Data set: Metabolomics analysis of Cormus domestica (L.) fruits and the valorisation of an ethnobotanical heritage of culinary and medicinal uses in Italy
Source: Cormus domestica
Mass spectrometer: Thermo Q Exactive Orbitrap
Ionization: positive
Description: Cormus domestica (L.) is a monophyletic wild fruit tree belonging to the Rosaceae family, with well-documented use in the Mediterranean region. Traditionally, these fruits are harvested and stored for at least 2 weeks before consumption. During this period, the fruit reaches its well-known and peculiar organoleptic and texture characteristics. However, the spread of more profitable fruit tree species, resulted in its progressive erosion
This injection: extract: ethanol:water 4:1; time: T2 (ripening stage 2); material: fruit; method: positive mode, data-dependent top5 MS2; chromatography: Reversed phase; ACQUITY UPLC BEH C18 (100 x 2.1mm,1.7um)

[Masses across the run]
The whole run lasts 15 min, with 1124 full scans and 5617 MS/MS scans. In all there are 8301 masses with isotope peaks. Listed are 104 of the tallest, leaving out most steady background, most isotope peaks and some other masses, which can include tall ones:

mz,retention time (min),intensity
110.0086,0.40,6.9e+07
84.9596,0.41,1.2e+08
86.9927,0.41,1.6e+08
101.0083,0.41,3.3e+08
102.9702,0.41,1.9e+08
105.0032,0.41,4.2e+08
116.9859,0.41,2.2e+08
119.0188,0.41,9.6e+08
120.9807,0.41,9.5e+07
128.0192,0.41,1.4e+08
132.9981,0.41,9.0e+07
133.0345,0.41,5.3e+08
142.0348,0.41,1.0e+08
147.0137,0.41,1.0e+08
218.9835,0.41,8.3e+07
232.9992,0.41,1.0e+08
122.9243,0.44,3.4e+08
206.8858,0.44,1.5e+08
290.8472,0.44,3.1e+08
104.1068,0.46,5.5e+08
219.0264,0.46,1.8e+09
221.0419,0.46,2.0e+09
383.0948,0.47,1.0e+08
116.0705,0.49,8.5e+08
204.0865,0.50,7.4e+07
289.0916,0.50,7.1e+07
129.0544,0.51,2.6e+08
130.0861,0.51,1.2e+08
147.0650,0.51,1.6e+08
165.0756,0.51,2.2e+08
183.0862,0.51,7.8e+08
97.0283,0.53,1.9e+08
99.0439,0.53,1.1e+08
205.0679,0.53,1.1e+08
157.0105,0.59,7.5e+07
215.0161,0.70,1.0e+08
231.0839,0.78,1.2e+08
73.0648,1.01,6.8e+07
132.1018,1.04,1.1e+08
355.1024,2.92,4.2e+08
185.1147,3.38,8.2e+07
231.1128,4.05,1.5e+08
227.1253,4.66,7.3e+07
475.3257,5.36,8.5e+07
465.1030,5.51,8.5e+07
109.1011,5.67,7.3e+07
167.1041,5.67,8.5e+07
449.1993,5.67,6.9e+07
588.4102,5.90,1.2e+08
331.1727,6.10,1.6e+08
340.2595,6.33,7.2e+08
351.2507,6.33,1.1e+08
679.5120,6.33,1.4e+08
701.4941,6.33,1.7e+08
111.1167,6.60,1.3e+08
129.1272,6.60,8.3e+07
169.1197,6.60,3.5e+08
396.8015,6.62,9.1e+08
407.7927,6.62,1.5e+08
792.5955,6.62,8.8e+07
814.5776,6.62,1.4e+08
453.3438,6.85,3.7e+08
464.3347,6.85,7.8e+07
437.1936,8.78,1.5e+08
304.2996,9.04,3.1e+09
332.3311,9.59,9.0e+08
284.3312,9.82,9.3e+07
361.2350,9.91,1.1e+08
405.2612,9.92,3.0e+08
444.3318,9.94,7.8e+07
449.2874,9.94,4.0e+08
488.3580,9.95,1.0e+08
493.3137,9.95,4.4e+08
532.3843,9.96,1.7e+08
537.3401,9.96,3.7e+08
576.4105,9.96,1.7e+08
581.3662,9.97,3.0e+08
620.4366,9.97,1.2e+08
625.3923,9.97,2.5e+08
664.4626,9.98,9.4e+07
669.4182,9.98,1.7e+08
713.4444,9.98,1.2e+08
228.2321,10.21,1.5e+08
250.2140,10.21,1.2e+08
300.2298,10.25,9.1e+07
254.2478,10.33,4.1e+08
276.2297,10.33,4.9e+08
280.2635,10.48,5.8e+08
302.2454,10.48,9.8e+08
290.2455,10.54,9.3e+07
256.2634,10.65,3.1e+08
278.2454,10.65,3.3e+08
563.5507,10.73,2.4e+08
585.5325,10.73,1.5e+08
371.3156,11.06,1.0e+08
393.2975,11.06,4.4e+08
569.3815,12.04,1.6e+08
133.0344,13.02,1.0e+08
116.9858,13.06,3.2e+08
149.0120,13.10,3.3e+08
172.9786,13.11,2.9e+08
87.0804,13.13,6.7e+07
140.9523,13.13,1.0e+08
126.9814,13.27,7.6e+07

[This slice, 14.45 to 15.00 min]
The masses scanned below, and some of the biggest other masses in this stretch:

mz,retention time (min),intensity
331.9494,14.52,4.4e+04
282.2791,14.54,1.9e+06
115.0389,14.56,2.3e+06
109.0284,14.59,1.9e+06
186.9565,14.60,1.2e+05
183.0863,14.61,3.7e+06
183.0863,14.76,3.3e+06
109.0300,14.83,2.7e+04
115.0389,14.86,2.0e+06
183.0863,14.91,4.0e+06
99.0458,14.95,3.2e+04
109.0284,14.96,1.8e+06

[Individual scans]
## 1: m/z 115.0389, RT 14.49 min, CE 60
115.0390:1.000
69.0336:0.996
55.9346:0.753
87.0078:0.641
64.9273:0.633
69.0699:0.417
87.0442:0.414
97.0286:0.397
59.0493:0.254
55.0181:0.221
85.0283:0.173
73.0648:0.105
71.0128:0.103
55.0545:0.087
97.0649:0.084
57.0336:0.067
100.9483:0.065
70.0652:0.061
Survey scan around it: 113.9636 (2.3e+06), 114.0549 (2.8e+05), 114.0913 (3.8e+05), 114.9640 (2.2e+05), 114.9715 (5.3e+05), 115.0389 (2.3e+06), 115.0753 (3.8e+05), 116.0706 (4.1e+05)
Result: C5H7O3+; most likely C5H6O3 as [M+H]+. No structure assigned. Confidence 0.95.
Structure candidates for C5H6O3 [M+H]+, most likely first:
  20% CC1=C(O)C(=O)CO1
  5% 2H-pyran-4,5-diol, OC1=CCOC=C1O
  3% 1,4-dioxepin-6-one, O=C1COC=COC1
  72% something else
Fragment ions:
  55.0181 C3H3O+ (C2H4O2 lost)
  57.0336 C3H5O+ (C2H2O2 lost)
  59.0493 C3H7O+ (C2O2 lost)
  69.0336 C4H5O+ (CH2O2 lost)
  71.0128 C3H3O2+ (C2H4O lost)
  85.0283 C4H5O2+ (CH2O lost)
  87.0078 C3H3O3+ (C2H4 lost)
  87.0442 C4H7O2+ (CO lost)
  97.0286 C5H5O2+ (H2O lost)
  115.0390 C5H7O3+ precursor

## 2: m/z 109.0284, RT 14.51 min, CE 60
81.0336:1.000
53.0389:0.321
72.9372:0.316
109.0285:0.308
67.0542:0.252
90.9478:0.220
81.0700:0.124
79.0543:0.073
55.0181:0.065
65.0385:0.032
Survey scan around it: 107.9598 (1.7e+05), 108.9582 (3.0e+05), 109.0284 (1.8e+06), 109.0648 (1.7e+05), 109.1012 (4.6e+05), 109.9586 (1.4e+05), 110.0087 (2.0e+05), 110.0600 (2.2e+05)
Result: Ion formula C6H5O2+; adduct and structure open. Confidence 0.96.
Structure candidates, most likely first:
  29% 1,4-benzoquinone, O=C1C=CC(=O)C=C1 as [M+H]+
  16% 1,2-Benzoquinone, O=C1C=CC=CC1=O as [M+H]+
  4% Pyrogallol, Oc1cccc(O)c1O as [M+H-H2O]+
  4% Hydroxyquinol, Oc1ccc(O)c(O)c1 as [M+H-H2O]+
  47% something else
Fragment ions:
  53.0389 C4H5+ (C2O2 lost)
  55.0181 C3H3O+ (C3H2O lost)
  81.0336 C5H5O+ (CO lost)
  109.0285 C6H5O2+ precursor

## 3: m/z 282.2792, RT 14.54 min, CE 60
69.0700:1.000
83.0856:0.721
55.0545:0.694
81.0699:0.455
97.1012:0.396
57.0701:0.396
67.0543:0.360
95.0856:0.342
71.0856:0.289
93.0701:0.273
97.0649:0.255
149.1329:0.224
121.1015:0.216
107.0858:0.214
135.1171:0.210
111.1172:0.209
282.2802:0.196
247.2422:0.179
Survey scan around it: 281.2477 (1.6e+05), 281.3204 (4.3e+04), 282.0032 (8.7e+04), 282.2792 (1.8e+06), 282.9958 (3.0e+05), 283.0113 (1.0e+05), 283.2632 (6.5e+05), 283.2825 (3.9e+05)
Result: Ion formula C18H36NO+; adduct and structure open. Confidence 1.00.
Fragment ions:
  55.0545 C4H7+
  57.0701 C4H9+
  67.0543 C5H7+
  69.0700 C5H9+
  71.0856 C5H11+
  81.0699 C6H9+
  83.0856 C6H11+
  93.0701 C7H9+
  95.0856 C7H11+
  97.0649 C6H9O+
  97.1012 C7H13+
  107.0858 C8H11+
  111.1172 C8H15+
  121.1015 C9H13+
  135.1171 C10H15+
  149.1329 C11H17+
  247.2422 C18H31+ (H2O + NH3 lost)
  282.2802 C18H36NO+ precursor

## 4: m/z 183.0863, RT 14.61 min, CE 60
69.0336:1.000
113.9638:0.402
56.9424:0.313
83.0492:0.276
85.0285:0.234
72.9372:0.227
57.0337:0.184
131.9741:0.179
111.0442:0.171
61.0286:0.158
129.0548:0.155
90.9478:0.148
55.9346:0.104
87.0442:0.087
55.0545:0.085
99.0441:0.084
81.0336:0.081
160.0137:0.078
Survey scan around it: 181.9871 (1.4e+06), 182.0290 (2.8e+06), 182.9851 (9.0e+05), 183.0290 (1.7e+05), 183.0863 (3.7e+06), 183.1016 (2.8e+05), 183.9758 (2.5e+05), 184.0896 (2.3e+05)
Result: C6H15O6+; most likely C6H14O6 as [M+H]+. No structure assigned. Confidence 0.97.
Structure candidates for C6H14O6 [M+H]+, most likely first:
  44% Mannitol, OCC(O)C(O)C(O)C(O)CO
  56% something else
Fragment ions:
  55.0545 C4H7+
  57.0337 C3H5O+
  61.0286 C2H5O2+
  69.0336 C4H5O+
  81.0336 C5H5O+
  83.0492 C5H7O+
  85.0285 C4H5O2+
  87.0442 C4H7O2+
  99.0441 C5H7O2+
  111.0442 C6H7O2+
  129.0548 C6H9O3+ (3 H2O lost)

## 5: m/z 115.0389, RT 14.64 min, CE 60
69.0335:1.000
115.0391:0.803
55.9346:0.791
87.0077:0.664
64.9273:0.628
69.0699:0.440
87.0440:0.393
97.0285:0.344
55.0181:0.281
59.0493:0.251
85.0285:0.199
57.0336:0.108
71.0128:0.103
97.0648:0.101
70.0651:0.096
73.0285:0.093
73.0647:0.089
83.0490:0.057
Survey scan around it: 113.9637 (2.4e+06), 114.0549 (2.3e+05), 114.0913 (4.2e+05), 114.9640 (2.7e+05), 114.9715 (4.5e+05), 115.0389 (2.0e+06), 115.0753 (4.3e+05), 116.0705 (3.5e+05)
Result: C5H7O3+; most likely C5H6O3 as [M+H]+. No structure assigned. Confidence 0.95.
Structure candidates for C5H6O3 [M+H]+, most likely first:
  20% CC1=C(O)C(=O)CO1
  5% 2H-pyran-4,5-diol, OC1=CCOC=C1O
  3% 1,4-dioxepin-6-one, O=C1COC=COC1
  72% something else
Fragment ions:
  55.0181 C3H3O+ (C2H4O2 lost)
  57.0336 C3H5O+ (C2H2O2 lost)
  59.0493 C3H7O+ (C2O2 lost)
  69.0335 C4H5O+ (CH2O2 lost)
  71.0128 C3H3O2+ (C2H4O lost)
  73.0285 C3H5O2+ (C2H2O lost)
  85.0285 C4H5O2+ (CH2O lost)
  87.0077 C3H3O3+ (C2H4 lost)
  87.0440 C4H7O2+ (CO lost)
  97.0285 C5H5O2+ (H2O lost)
  115.0391 C5H7O3+ precursor

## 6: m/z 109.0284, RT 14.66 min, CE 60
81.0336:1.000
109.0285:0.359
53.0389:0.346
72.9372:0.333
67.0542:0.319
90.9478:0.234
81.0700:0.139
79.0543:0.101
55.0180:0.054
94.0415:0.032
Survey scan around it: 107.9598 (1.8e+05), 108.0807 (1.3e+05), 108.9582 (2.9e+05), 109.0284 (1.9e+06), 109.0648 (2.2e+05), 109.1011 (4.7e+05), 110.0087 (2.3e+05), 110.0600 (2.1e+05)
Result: Ion formula C6H5O2+; adduct and structure open. Confidence 0.96.
Structure candidates, most likely first:
  29% 1,4-benzoquinone, O=C1C=CC(=O)C=C1 as [M+H]+
  16% 1,2-Benzoquinone, O=C1C=CC=CC1=O as [M+H]+
  4% Pyrogallol, Oc1cccc(O)c1O as [M+H-H2O]+
  4% Hydroxyquinol, Oc1ccc(O)c(O)c1 as [M+H-H2O]+
  47% something else
Fragment ions:
  53.0389 C4H5+ (C2O2 lost)
  55.0180 C3H3O+ (C3H2O lost)
  81.0336 C5H5O+ (CO lost)
  109.0285 C6H5O2+ precursor

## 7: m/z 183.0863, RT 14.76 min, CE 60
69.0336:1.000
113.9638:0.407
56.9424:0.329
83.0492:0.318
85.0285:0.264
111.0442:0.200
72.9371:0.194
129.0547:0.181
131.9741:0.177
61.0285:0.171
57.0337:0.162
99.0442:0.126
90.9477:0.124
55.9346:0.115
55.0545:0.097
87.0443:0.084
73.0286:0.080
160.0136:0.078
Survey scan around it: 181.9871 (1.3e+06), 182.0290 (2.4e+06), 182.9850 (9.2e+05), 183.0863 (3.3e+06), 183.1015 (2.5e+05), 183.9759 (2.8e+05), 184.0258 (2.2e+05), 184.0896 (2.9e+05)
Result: C6H15O6+; most likely C6H14O6 as [M+H]+. No structure assigned. Confidence 0.97.
Structure candidates for C6H14O6 [M+H]+, most likely first:
  44% Mannitol, OCC(O)C(O)C(O)C(O)CO
  56% something else
Fragment ions:
  55.0545 C4H7+
  57.0337 C3H5O+
  61.0285 C2H5O2+
  69.0336 C4H5O+
  73.0286 C3H5O2+
  83.0492 C5H7O+
  85.0285 C4H5O2+
  87.0443 C4H7O2+
  99.0442 C5H7O2+
  111.0442 C6H7O2+
  129.0547 C6H9O3+ (3 H2O lost)

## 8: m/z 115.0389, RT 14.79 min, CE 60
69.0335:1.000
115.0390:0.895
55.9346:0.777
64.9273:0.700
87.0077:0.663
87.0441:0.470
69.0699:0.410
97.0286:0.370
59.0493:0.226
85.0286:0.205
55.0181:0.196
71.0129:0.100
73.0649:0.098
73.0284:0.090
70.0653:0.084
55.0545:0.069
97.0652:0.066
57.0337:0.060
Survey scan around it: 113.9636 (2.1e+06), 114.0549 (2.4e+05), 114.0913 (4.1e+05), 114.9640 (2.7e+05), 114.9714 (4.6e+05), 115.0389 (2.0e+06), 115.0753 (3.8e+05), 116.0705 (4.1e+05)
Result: C5H7O3+; most likely C5H6O3 as [M+H]+. No structure assigned. Confidence 0.95.
Structure candidates for C5H6O3 [M+H]+, most likely first:
  20% CC1=C(O)C(=O)CO1
  5% 2H-pyran-4,5-diol, OC1=CCOC=C1O
  3% 1,4-dioxepin-6-one, O=C1COC=COC1
  72% something else
Fragment ions:
  55.0181 C3H3O+ (C2H4O2 lost)
  57.0337 C3H5O+ (C2H2O2 lost)
  59.0493 C3H7O+ (C2O2 lost)
  69.0335 C4H5O+ (CH2O2 lost)
  71.0129 C3H3O2+ (C2H4O lost)
  73.0284 C3H5O2+ (C2H2O lost)
  85.0286 C4H5O2+ (CH2O lost)
  87.0077 C3H3O3+ (C2H4 lost)
  87.0441 C4H7O2+ (CO lost)
  97.0286 C5H5O2+ (H2O lost)
  115.0390 C5H7O3+ precursor

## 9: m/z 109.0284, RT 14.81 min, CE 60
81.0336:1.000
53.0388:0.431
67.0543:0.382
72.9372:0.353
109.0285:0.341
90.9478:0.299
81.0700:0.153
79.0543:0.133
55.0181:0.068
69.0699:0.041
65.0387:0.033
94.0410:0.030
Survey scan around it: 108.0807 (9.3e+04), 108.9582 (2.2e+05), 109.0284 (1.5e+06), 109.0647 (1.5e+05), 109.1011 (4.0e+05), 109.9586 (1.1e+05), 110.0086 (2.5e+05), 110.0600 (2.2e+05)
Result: Ion formula C6H5O2+; adduct and structure open. Confidence 0.96.
Structure candidates, most likely first:
  29% 1,4-benzoquinone, O=C1C=CC(=O)C=C1 as [M+H]+
  16% 1,2-Benzoquinone, O=C1C=CC=CC1=O as [M+H]+
  4% Pyrogallol, Oc1cccc(O)c1O as [M+H-H2O]+
  4% Hydroxyquinol, Oc1ccc(O)c(O)c1 as [M+H-H2O]+
  47% something else
Fragment ions:
  53.0388 C4H5+ (C2O2 lost)
  55.0181 C3H3O+ (C3H2O lost)
  81.0336 C5H5O+ (CO lost)
  109.0285 C6H5O2+ precursor

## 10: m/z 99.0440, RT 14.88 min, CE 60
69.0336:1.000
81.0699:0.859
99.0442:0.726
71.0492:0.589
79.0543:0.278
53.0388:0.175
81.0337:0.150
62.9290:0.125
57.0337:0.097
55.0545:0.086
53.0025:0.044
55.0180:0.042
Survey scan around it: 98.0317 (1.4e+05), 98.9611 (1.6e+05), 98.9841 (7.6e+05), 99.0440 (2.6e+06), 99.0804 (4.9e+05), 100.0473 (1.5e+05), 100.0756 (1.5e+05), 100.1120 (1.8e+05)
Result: Ion formula C5H7O2+; adduct and structure open. Confidence 1.00.
Fragment ions:
  53.0025 C3HO+ (C2H6O lost)
  53.0388 C4H5+ (CH2O2 lost)
  55.0180 C3H3O+ (C2H4O lost)
  55.0545 C4H7+ (CO2 lost)
  57.0337 C3H5O+ (C2H2O lost)
  69.0336 C4H5O+ (CH2O lost)
  71.0492 C4H7O+ (CO lost)
  81.0337 C5H5O+ (H2O lost)
  99.0442 C5H7O2+ precursor

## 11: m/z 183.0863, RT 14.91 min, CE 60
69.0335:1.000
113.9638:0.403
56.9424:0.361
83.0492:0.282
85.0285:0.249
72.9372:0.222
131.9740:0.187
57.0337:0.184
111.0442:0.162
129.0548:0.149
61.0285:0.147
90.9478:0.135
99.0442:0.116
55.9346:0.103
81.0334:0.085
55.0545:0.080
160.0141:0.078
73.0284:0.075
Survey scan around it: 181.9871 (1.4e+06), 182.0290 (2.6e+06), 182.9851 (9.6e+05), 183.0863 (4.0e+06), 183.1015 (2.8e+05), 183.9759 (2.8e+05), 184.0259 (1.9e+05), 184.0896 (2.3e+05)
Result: C6H15O6+; most likely C6H14O6 as [M+H]+. No structure assigned. Confidence 0.97.
Structure candidates for C6H14O6 [M+H]+, most likely first:
  44% Mannitol, OCC(O)C(O)C(O)C(O)CO
  56% something else
Fragment ions:
  55.0545 C4H7+
  57.0337 C3H5O+
  61.0285 C2H5O2+
  69.0335 C4H5O+
  73.0284 C3H5O2+
  81.0334 C5H5O+
  83.0492 C5H7O+
  85.0285 C4H5O2+
  99.0442 C5H7O2+
  111.0442 C6H7O2+
  129.0548 C6H9O3+ (3 H2O lost)

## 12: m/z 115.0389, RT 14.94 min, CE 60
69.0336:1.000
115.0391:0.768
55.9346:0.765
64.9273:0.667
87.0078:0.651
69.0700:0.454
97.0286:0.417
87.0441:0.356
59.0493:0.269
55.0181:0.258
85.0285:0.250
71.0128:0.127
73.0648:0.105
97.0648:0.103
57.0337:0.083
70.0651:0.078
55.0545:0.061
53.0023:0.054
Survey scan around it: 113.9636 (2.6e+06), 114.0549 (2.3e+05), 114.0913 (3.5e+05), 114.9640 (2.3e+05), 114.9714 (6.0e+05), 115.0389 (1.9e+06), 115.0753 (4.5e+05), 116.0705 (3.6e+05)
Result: C5H7O3+; most likely C5H6O3 as [M+H]+. No structure assigned. Confidence 0.95.
Structure candidates for C5H6O3 [M+H]+, most likely first:
  20% CC1=C(O)C(=O)CO1
  5% 2H-pyran-4,5-diol, OC1=CCOC=C1O
  3% 1,4-dioxepin-6-one, O=C1COC=COC1
  72% something else
Fragment ions:
  53.0023 C3HO+ (C2H6O2 lost)
  55.0181 C3H3O+ (C2H4O2 lost)
  57.0337 C3H5O+ (C2H2O2 lost)
  59.0493 C3H7O+ (C2O2 lost)
  69.0336 C4H5O+ (CH2O2 lost)
  71.0128 C3H3O2+ (C2H4O lost)
  85.0285 C4H5O2+ (CH2O lost)
  87.0078 C3H3O3+ (C2H4 lost)
  87.0441 C4H7O2+ (CO lost)
  97.0286 C5H5O2+ (H2O lost)
  115.0391 C5H7O3+ precursor

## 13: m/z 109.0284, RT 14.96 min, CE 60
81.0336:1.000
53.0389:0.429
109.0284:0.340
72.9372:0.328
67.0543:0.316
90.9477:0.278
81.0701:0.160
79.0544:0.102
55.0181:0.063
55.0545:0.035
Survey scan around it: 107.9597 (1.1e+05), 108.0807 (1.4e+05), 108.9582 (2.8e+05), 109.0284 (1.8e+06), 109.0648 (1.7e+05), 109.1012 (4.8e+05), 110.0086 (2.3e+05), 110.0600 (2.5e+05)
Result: Ion formula C6H5O2+; adduct and structure open. Confidence 0.96.
Structure candidates, most likely first:
  29% 1,4-benzoquinone, O=C1C=CC(=O)C=C1 as [M+H]+
  16% 1,2-Benzoquinone, O=C1C=CC=CC1=O as [M+H]+
  4% Pyrogallol, Oc1cccc(O)c1O as [M+H-H2O]+
  4% Hydroxyquinol, Oc1ccc(O)c(O)c1 as [M+H-H2O]+
  47% something else
Fragment ions:
  53.0389 C4H5+ (C2O2 lost)
  55.0181 C3H3O+ (C3H2O lost)
  81.0336 C5H5O+ (CO lost)
  109.0284 C6H5O2+ precursor

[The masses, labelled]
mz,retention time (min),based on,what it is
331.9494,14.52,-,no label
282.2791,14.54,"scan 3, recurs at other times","C18H36NO+ (perhaps background, or a peak's tail)"
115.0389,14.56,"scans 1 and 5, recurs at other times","probably C5H6O3 [M+H]+ (perhaps background, or a peak's tail)"
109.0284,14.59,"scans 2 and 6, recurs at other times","C6H5O2+ (perhaps background, or a peak's tail)"
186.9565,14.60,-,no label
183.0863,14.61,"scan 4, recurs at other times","probably C6H14O6 [M+H]+ (perhaps background, or a peak's tail)"
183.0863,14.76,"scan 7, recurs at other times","probably C6H14O6 [M+H]+ (perhaps background, or a peak's tail)"
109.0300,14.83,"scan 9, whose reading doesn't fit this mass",no label
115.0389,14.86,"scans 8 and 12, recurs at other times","probably C5H6O3 [M+H]+ (perhaps background, or a peak's tail)"
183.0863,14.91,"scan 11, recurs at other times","probably C6H14O6 [M+H]+ (perhaps background, or a peak's tail)"
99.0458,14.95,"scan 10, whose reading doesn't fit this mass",no label
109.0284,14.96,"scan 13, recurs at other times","C6H5O2+ (perhaps background, or a peak's tail)"